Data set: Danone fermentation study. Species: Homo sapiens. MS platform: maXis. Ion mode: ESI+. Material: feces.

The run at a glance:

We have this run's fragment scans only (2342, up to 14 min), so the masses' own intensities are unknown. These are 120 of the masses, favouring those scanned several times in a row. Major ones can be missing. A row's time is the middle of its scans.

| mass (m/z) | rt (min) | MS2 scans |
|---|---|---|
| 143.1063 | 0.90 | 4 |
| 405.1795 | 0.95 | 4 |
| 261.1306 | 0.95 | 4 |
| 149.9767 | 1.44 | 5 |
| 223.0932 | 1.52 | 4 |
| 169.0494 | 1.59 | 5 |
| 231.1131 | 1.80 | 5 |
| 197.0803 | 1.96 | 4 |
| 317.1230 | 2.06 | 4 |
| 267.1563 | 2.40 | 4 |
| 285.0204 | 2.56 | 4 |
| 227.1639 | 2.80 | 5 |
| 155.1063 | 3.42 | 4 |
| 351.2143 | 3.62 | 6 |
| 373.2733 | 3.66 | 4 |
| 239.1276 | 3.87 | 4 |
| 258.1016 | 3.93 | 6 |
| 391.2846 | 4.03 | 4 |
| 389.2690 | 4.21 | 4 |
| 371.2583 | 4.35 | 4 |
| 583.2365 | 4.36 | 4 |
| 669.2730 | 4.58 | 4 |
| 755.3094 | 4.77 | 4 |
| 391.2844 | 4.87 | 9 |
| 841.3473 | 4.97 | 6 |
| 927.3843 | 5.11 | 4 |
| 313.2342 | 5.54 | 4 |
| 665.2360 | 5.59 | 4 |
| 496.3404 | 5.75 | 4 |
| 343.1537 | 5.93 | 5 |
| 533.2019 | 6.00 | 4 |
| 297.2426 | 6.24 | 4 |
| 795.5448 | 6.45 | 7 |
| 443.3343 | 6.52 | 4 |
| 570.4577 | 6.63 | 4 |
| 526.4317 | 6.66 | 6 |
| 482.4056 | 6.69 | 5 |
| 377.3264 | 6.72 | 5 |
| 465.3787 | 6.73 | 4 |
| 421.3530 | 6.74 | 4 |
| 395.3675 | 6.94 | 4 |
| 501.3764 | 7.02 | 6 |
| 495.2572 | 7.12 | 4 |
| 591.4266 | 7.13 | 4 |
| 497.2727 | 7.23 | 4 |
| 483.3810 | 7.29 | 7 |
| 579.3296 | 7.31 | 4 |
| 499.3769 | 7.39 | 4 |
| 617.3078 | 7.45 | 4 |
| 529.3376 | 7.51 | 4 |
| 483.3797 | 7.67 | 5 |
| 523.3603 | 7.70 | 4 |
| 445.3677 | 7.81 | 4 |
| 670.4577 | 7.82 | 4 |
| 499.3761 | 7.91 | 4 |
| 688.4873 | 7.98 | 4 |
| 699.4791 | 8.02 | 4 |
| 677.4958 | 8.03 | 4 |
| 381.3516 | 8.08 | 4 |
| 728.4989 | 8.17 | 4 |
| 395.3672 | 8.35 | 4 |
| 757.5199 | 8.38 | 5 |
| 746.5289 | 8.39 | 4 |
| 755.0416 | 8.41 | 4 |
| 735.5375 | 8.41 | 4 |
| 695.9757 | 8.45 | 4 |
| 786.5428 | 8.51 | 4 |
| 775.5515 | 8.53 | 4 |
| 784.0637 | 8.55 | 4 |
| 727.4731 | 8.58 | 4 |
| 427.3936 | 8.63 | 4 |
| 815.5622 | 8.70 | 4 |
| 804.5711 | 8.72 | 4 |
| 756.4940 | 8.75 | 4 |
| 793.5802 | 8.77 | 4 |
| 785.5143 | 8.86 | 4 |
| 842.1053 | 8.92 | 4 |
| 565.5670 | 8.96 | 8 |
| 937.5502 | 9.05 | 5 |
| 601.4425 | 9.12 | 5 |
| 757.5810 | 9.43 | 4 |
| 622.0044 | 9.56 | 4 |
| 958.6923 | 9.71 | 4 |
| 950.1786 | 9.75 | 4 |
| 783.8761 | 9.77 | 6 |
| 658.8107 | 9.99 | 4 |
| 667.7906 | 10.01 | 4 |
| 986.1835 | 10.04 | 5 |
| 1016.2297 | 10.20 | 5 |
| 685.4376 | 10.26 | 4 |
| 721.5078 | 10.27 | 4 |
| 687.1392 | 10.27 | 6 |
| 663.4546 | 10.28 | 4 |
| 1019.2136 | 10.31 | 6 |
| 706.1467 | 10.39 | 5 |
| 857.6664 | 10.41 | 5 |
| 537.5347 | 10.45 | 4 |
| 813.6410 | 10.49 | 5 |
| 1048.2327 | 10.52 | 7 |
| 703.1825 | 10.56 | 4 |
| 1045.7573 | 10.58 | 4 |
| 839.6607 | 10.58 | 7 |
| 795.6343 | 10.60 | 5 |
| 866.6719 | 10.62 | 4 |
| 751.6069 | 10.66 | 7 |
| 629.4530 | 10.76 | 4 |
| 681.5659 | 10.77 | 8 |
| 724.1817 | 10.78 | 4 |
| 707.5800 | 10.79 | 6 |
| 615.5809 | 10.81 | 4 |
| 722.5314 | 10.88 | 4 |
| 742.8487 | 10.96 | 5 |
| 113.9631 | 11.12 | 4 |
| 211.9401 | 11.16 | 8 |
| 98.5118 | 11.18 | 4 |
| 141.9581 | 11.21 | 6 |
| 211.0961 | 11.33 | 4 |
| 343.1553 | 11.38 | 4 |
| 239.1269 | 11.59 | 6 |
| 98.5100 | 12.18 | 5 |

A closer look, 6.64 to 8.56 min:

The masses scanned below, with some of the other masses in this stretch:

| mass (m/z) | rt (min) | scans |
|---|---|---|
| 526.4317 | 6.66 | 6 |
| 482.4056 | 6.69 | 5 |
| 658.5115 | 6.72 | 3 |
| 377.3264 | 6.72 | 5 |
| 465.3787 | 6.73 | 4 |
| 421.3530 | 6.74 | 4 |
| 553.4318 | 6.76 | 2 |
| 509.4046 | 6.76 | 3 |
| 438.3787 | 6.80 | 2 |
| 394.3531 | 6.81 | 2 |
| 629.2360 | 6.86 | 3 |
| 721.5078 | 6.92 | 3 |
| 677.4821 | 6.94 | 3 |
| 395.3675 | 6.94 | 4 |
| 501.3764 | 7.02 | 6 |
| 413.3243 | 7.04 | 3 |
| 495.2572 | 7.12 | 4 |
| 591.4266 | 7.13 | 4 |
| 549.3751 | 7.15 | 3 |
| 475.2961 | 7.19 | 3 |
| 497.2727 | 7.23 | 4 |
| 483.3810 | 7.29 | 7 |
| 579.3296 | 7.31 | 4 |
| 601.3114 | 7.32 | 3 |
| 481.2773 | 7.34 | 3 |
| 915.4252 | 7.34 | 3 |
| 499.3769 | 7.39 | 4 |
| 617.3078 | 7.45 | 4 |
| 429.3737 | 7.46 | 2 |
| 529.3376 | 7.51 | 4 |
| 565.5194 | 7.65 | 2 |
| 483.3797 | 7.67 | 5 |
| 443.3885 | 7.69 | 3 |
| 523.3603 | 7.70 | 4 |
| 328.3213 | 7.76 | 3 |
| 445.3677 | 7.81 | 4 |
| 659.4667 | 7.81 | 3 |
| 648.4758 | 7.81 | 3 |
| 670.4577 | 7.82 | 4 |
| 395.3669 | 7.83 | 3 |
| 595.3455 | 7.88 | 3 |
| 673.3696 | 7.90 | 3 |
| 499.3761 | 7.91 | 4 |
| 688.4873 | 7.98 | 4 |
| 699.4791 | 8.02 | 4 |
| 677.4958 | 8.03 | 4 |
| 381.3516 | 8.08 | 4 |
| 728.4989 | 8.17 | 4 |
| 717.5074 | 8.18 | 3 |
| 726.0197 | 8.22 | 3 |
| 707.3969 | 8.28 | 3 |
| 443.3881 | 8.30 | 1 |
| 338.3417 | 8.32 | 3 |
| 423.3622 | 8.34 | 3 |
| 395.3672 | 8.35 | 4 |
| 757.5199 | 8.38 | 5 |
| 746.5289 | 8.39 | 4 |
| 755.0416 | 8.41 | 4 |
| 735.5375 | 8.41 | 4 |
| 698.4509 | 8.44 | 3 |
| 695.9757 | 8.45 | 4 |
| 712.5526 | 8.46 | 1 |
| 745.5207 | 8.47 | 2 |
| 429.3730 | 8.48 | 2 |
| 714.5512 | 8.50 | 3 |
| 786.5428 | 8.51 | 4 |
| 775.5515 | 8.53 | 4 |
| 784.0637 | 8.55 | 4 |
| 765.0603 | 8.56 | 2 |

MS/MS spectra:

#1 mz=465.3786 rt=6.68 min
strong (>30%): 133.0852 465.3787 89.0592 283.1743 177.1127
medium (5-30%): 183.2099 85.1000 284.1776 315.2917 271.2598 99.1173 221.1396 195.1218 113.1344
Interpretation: C25H53O7+; most likely C25H52O7 as [M+H]+. No structure assigned. (p = 0.99).
Ranked candidates for C25H52O7 [M+H]+:
  0.34 CCCCCCCCCCCCCOCCOCCOCCOCCOCCOCCO
  0.13 CC(C)CCCCCCCCCCOCCOCCOCCOCCOCCOCCO
  0.53 not listed

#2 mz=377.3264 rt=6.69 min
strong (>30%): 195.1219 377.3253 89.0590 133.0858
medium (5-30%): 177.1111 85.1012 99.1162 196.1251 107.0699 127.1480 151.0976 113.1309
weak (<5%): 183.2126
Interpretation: C21H45O5+; most likely C21H44O5 as [M+H]+. No structure assigned. (p = 0.99). Likely class: Organooxygen compounds.
Ranked candidates for C21H44O5 [M+H]+:
  0.43 2-[2-[2-(2-tridecoxyethoxy)ethoxy]ethoxy]ethanol, CCCCCCCCCCCCCOCCOCCOCCOCCO
  0.05 2-[2-[2-[2-(11-methyldodecoxy)ethoxy]ethoxy]ethoxy]ethanol, CC(C)CCCCCCCCCCOCCOCCOCCOCCO
  0.52 not listed

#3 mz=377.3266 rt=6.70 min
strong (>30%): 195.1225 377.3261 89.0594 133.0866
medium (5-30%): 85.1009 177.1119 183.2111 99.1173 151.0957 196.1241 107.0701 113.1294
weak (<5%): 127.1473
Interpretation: C21H45O5+; most likely C21H44O5 as [M+H]+. No structure assigned. (p = 0.98). Likely class: Organooxygen compounds.
Ranked candidates for C21H44O5 [M+H]+:
  0.43 2-[2-[2-(2-tridecoxyethoxy)ethoxy]ethoxy]ethanol, CCCCCCCCCCCCCOCCOCCOCCOCCO
  0.05 2-[2-[2-[2-(11-methyldodecoxy)ethoxy]ethoxy]ethoxy]ethanol, CC(C)CCCCCCCCCCOCCOCCOCCOCCO
  0.52 not listed

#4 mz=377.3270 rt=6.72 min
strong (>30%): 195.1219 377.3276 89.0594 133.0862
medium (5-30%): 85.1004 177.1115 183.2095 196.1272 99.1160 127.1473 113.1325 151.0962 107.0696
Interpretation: C21H45O5+; most likely C21H44O5 as [M+H]+. No structure assigned. (p = 0.98). Likely class: Organooxygen compounds.
Ranked candidates for C21H44O5 [M+H]+:
  0.43 2-[2-[2-(2-tridecoxyethoxy)ethoxy]ethoxy]ethanol, CCCCCCCCCCCCCOCCOCCOCCOCCO
  0.05 2-[2-[2-[2-(11-methyldodecoxy)ethoxy]ethoxy]ethoxy]ethanol, CC(C)CCCCCCCCCCOCCOCCOCCOCCO
  0.52 not listed

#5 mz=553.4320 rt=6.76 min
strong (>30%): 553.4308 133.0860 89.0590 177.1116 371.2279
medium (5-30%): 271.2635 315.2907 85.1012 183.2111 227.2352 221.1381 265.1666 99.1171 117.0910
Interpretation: C29H61O9+; most likely C29H60O9 as [M+H]+. No structure assigned. (p = 0.97). Likely class: Organooxygen compounds.
Ranked candidates for C29H60O9 [M+H]+:
  0.36 CCCCCCCCCCCCCOCCOCCOCCOCCOCCOCCOCCOCCO
  0.05 CC(C)CCCCCCCCCCOCCOCCOCCOCCOCCOCCOCCOCCO
  0.59 not listed

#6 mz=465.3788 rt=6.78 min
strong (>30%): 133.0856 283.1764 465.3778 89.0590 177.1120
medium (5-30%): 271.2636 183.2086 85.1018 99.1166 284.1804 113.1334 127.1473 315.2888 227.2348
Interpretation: C25H53O7+; most likely C25H52O7 as [M+H]+. No structure assigned. (p = 0.99).
Ranked candidates for C25H52O7 [M+H]+:
  0.34 CCCCCCCCCCCCCOCCOCCOCCOCCOCCOCCO
  0.13 CC(C)CCCCCCCCCCOCCOCCOCCOCCOCCOCCO
  0.53 not listed

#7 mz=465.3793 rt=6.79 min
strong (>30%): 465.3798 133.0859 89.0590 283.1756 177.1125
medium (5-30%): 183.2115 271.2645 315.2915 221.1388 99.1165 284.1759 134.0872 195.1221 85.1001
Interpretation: C25H53O7+; most likely C25H52O7 as [M+H]+. No structure assigned. (p = 0.99).
Ranked candidates for C25H52O7 [M+H]+:
  0.34 CCCCCCCCCCCCCOCCOCCOCCOCCOCCOCCO
  0.13 CC(C)CCCCCCCCCCOCCOCCOCCOCCOCCOCCO
  0.53 not listed

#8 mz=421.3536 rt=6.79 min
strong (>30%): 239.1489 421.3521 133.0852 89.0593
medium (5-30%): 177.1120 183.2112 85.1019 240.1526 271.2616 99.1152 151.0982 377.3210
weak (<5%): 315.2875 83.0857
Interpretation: C23H49O6+; most likely C23H48O6 as [M+H]+. No structure assigned. (p = 0.96). Likely class: Organooxygen compounds.
Ranked candidates for C23H48O6 [M+H]+:
  0.46 2-[2-[2-[2-(2-tridecoxyethoxy)ethoxy]ethoxy]ethoxy]ethanol, CCCCCCCCCCCCCOCCOCCOCCOCCOCCO
  0.04 CC(C)CC(C)CC(C)CC(C)COCCOCCOCCOCCOCCO
  0.03 CC(C)CC(C)CCCC(C)CCOCCOCCOCCOCCOCCO
  0.47 not listed

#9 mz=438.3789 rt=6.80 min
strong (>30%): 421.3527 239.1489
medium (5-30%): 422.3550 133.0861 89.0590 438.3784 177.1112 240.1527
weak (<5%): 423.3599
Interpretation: Elutes with scan 8, and together they fit one molecule, C23H48O6, as [M+H]+ there and [M+NH4]+ here. That would make the ion C23H52NO6+.
Ranked candidates for C23H48O6 [M+NH4]+:
  0.37 2-[2-[2-[2-(2-tridecoxyethoxy)ethoxy]ethoxy]ethoxy]ethanol, CCCCCCCCCCCCCOCCOCCOCCOCCOCCO
  0.03 CCCCCCCCCCC(C)COCCOCCOCCOCCOCCO (in silico)
  0.60 not listed

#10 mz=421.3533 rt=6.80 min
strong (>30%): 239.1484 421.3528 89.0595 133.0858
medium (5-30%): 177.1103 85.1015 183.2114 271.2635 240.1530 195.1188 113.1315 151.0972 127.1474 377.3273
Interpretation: C23H49O6+; most likely C23H48O6 as [M+H]+. No structure assigned. (p = 0.96). Likely class: Organooxygen compounds.
Ranked candidates for C23H48O6 [M+H]+:
  0.46 2-[2-[2-[2-(2-tridecoxyethoxy)ethoxy]ethoxy]ethoxy]ethanol, CCCCCCCCCCCCCOCCOCCOCCOCCOCCO
  0.04 CC(C)CC(C)CC(C)CC(C)COCCOCCOCCOCCOCCO
  0.03 CC(C)CC(C)CCCC(C)CCOCCOCCOCCOCCOCCO
  0.47 not listed

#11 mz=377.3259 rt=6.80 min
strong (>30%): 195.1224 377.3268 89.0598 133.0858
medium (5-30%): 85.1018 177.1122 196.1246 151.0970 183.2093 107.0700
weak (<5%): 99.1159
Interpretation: C21H45O5+; most likely C21H44O5 as [M+H]+. No structure assigned. (p = 0.99). Likely class: Organooxygen compounds.
Ranked candidates for C21H44O5 [M+H]+:
  0.43 2-[2-[2-(2-tridecoxyethoxy)ethoxy]ethoxy]ethanol, CCCCCCCCCCCCCOCCOCCOCCOCCO
  0.05 2-[2-[2-[2-(11-methyldodecoxy)ethoxy]ethoxy]ethoxy]ethanol, CC(C)CCCCCCCCCCOCCOCCOCCOCCO
  0.52 not listed

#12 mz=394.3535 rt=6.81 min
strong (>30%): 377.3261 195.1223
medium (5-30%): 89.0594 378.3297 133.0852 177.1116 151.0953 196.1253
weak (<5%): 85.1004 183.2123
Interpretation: C21H48NO5+; most likely C21H44O5 as [M+NH4]+. No structure assigned. (p = 0.92). Likely class: Organooxygen compounds.
Ranked candidates for C21H44O5 [M+NH4]+:
  0.26 2-[2-[2-(2-tridecoxyethoxy)ethoxy]ethoxy]ethanol, CCCCCCCCCCCCCOCCOCCOCCOCCO
  0.03 2-[2-[2-[2-(11-methyldodecoxy)ethoxy]ethoxy]ethoxy]ethanol, CC(C)CCCCCCCCCCOCCOCCOCCOCCO
  0.71 not listed

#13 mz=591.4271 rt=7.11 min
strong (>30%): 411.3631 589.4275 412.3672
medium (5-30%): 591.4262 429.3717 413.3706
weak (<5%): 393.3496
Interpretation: C35H59O7+; most likely C35H58O7 as [M+H]+. No structure assigned. (p = 0.95).
Ranked candidates for C35H58O7 [M+H]+:
  0.47 CCC(CCC(C)C1CCC2C3C(=O)C=C4CC(OC5OC(CO)C(O)C(O)C5O)CCC4(C)C3CCC12C)C(C)C
  0.53 not listed

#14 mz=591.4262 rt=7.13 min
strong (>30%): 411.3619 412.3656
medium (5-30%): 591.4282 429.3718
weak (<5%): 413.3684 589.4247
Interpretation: C35H59O7+; most likely C35H58O7 as [M+H]+. No structure assigned. (p = 0.95).
Ranked candidates for C35H58O7 [M+H]+:
  0.47 CCC(CCC(C)C1CCC2C3C(=O)C=C4CC(OC5OC(CO)C(O)C(O)C5O)CCC4(C)C3CCC12C)C(C)C
  0.53 not listed

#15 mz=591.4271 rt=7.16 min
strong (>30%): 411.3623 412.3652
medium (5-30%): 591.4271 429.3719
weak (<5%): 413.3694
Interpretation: C35H59O7+; most likely C35H58O7 as [M+H]+. No structure assigned. (p = 0.95).
Ranked candidates for C35H58O7 [M+H]+:
  0.47 CCC(CCC(C)C1CCC2C3C(=O)C=C4CC(OC5OC(CO)C(O)C(O)C5O)CCC4(C)C3CCC12C)C(C)C
  0.53 not listed

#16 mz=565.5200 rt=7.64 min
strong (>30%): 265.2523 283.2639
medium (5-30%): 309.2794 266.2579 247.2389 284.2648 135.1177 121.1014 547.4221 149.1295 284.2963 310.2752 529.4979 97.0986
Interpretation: The ion is C36H69O4+. (p = 1.00) Likely class: Fatty Acyls.

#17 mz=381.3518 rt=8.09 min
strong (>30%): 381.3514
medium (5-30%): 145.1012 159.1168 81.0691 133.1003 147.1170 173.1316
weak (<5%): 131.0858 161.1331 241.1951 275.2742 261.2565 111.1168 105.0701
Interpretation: The ion is C28H45+. (p = 0.97) Likely class: Steroids and steroid derivatives.

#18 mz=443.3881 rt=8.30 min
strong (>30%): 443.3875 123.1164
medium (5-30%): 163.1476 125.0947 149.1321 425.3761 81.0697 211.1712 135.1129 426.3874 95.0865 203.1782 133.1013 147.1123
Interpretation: The ion is C30H51O2+. (p = 1.00) Likely class: Prenol lipids.

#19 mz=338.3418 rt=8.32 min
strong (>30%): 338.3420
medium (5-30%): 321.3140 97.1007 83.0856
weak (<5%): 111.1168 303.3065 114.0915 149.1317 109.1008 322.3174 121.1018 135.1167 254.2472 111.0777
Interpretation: C22H44NO+; most likely C22H43NO as [M+H]+. No structure assigned. (p = 0.97) Likely class: Fatty Acyls.

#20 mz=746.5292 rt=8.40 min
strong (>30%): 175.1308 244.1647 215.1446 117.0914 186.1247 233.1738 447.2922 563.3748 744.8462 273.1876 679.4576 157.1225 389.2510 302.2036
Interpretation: Fragments with one fitting formula: 157.1225 C9H17O2+, 117.0914 C6H13O2+. No formula scored well. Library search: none.

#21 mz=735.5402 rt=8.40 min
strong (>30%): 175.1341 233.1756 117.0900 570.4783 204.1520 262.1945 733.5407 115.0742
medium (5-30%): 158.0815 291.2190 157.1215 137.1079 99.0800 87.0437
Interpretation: Fragments with one fitting formula: 158.0815 C7H12NO3+, 99.0800 C6H11O+, 87.0437 C4H7O2+. No formula scored well. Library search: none.

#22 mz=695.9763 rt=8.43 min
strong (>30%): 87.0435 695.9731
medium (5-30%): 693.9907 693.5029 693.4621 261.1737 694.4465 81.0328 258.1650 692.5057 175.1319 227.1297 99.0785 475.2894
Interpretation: Fragments with one fitting formula: 87.0435 C4H7O2+. No formula scored well. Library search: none.

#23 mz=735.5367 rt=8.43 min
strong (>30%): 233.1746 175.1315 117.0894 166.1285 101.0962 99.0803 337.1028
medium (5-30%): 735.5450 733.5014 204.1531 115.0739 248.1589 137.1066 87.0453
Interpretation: Fragments with one fitting formula: 137.1066 C8H13N2+, 101.0962 C6H13O+, 99.0803 C6H11O+. No formula scored well. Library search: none.

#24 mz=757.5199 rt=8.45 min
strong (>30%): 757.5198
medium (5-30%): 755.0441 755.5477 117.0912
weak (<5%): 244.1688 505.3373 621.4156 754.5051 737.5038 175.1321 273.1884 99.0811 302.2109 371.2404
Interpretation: Best ion formula, uncertain: C41H75NO9P+. The selected precursor is its M+1 isotope peak.

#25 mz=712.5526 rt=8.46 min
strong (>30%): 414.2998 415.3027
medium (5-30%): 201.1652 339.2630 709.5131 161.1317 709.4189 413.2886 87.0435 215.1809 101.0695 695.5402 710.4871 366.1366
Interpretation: Tentatively CCCCCC=CCC=CCCCCCCCC(=O)OC1CCC2(C)C(CCC3C2CC(O)C2(C)C(C(C)CCC(=O)NCC(=O)O)CCC32)C1 or a related isomer (C44H73NO6, [M+H]+). (p = 0.54) Likely class: Steroids and steroid derivatives. This scan alone may not settle the call.

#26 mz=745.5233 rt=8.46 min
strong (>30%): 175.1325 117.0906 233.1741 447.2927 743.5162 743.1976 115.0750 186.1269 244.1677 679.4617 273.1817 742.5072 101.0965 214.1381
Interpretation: Fragments with one fitting formula: 117.0906 C6H13O2+, 115.0750 C6H11O2+, 101.0965 C6H13O+. No formula scored well. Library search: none.

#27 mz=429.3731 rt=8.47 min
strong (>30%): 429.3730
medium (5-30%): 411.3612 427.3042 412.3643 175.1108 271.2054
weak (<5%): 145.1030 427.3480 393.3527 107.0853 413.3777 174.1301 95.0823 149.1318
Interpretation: Precursor loses H2O to 411.3612, 2 H2O to 393.3527. The ion is C29H49O2+.

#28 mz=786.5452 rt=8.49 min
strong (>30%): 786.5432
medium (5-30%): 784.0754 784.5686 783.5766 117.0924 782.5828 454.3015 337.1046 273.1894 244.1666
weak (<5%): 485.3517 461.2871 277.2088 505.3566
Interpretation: Best ion formula, uncertain: C46H77NO7P+. This scan alone may not settle the call.

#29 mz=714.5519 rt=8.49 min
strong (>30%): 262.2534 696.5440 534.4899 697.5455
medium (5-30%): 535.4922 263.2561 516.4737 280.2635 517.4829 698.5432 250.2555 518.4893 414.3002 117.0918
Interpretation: Precursor loses C6H12O6 to 534.4899. A weak lead: HexCer 34:2;O3, C40H75NO9, [M+H]+. This scan alone may not settle the call. (p = 0.69)

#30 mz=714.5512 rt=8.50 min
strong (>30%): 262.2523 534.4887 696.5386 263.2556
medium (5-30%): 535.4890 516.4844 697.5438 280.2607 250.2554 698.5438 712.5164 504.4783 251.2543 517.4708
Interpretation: Precursor loses H2O to 696.5386, C6H12O6 to 534.4887. C40H76NO9+; most likely C40H75NO9 as [M+H]+. No structure assigned. (p = 0.91) Likely class: Sphingolipids. This scan alone may not settle the call.

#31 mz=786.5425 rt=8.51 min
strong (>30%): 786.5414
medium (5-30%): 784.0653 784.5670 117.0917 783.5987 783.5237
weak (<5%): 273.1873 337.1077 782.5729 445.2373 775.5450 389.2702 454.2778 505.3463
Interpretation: Best ion formula, uncertain: C46H77NO7P+.

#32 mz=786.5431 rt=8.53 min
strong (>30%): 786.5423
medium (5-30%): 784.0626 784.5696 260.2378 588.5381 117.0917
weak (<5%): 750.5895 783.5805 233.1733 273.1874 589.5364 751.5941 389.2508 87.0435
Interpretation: Best ion formula, uncertain: C46H77NO7P+. This scan alone may not settle the call.

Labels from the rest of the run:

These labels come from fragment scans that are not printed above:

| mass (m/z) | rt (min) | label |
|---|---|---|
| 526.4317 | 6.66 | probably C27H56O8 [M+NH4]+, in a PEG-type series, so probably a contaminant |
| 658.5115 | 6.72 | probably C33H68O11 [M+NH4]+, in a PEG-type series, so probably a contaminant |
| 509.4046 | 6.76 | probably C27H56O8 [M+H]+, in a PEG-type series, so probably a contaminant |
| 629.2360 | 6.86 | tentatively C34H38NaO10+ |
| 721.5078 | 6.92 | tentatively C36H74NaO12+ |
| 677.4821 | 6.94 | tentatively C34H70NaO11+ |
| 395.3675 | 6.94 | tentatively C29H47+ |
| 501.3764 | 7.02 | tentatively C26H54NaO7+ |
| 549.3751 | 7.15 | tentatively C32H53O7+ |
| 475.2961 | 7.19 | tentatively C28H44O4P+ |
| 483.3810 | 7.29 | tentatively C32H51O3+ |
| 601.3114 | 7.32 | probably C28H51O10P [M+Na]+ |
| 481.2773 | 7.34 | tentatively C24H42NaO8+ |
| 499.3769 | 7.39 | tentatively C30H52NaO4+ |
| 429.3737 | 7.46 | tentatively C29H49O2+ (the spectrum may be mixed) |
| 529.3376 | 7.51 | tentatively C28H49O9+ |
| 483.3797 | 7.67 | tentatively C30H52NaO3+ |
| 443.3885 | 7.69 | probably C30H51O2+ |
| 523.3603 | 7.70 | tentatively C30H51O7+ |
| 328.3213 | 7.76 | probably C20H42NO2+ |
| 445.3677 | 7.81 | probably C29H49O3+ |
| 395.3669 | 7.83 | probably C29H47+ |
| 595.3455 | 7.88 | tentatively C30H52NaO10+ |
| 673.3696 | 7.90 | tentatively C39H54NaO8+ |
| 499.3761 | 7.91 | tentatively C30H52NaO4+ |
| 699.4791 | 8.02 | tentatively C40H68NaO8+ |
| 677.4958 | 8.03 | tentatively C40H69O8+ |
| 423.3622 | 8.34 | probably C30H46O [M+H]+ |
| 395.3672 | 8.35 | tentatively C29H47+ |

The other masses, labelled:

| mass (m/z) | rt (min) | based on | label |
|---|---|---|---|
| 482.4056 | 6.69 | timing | probably [M+NH4]+ of the molecule that gives 465.3787 (C25H52O7), in a PEG-type series, so probably a contaminant |
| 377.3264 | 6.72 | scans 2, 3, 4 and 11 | probably C21H44O5 [M+H]+, in a PEG-type series, so probably a contaminant |
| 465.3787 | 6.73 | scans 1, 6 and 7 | probably C25H52O7 [M+H]+, in a PEG-type series, so probably a contaminant |
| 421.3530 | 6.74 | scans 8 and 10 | probably C23H48O6 [M+H]+, in a PEG-type series, so probably a contaminant |
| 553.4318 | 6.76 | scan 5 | probably C29H60O9 [M+H]+, in a PEG-type series, so probably a contaminant |
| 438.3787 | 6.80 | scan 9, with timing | probably [M+NH4]+ of the molecule that gives 421.3530 (C23H48O6), in a PEG-type series, so probably a contaminant |
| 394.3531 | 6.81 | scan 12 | probably C21H44O5 [M+NH4]+, in a PEG-type series, so probably a contaminant |
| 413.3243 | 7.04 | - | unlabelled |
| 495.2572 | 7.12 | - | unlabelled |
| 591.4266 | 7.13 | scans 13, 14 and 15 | probably C35H58O7 [M+H]+ |
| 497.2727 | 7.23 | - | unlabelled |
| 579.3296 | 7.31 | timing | probably [M+H]+ of the molecule that gives 601.3114 (C28H51O10P) |
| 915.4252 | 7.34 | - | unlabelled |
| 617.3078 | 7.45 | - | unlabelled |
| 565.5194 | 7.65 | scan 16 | C36H69O4+ |
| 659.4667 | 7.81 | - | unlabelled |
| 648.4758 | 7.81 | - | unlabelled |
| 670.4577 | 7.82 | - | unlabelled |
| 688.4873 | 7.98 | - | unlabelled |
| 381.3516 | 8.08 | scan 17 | C28H45+ |
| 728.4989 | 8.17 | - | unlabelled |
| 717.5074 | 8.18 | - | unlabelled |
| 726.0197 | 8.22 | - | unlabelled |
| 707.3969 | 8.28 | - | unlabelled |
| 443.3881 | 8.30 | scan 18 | C30H51O2+ |
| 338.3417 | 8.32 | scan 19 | probably C22H43NO [M+H]+ |
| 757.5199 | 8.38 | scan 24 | perhaps an isotope peak of C41H75NO9P+ |
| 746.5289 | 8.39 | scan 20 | unlabelled |
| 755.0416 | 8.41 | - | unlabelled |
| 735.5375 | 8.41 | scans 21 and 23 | unlabelled |
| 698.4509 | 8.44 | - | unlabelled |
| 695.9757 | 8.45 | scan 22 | unlabelled |
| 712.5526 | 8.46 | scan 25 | tentatively CCCCCC=CCC=CCCCCCCCC(=O)OC1CCC2(C)C(CCC3C2CC(O)C2(C)C(C(C)CCC(=O)NCC(=O)O)CCC32)C1 or an isomer, C44H73NO6 [M+H]+ |
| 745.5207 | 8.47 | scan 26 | unlabelled |
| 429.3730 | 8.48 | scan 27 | probably C29H49O2+ |
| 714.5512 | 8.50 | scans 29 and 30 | tentatively HexCer 34:2;O3, C40H75NO9 [M+H]+ |
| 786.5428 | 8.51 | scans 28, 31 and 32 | tentatively C46H77NO7P+ |
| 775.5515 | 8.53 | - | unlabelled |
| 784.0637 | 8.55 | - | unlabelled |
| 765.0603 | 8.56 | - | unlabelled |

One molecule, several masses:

- At 6.73 min, 2 masses probably come from one molecule, C25H52O7, in a PEG-type series, so probably a contaminant: 465.3787 [M+H]+ and 482.4056 [M+NH4]+.
- At 6.74 min, 2 masses probably come from one molecule, C23H48O6, in a PEG-type series, so probably a contaminant: 421.3530 [M+H]+ and 438.3787 [M+NH4]+.
- At 7.32 min, 2 masses probably come from one molecule, C28H51O10P: 601.3114 [M+Na]+ and 579.3296 [M+H]+.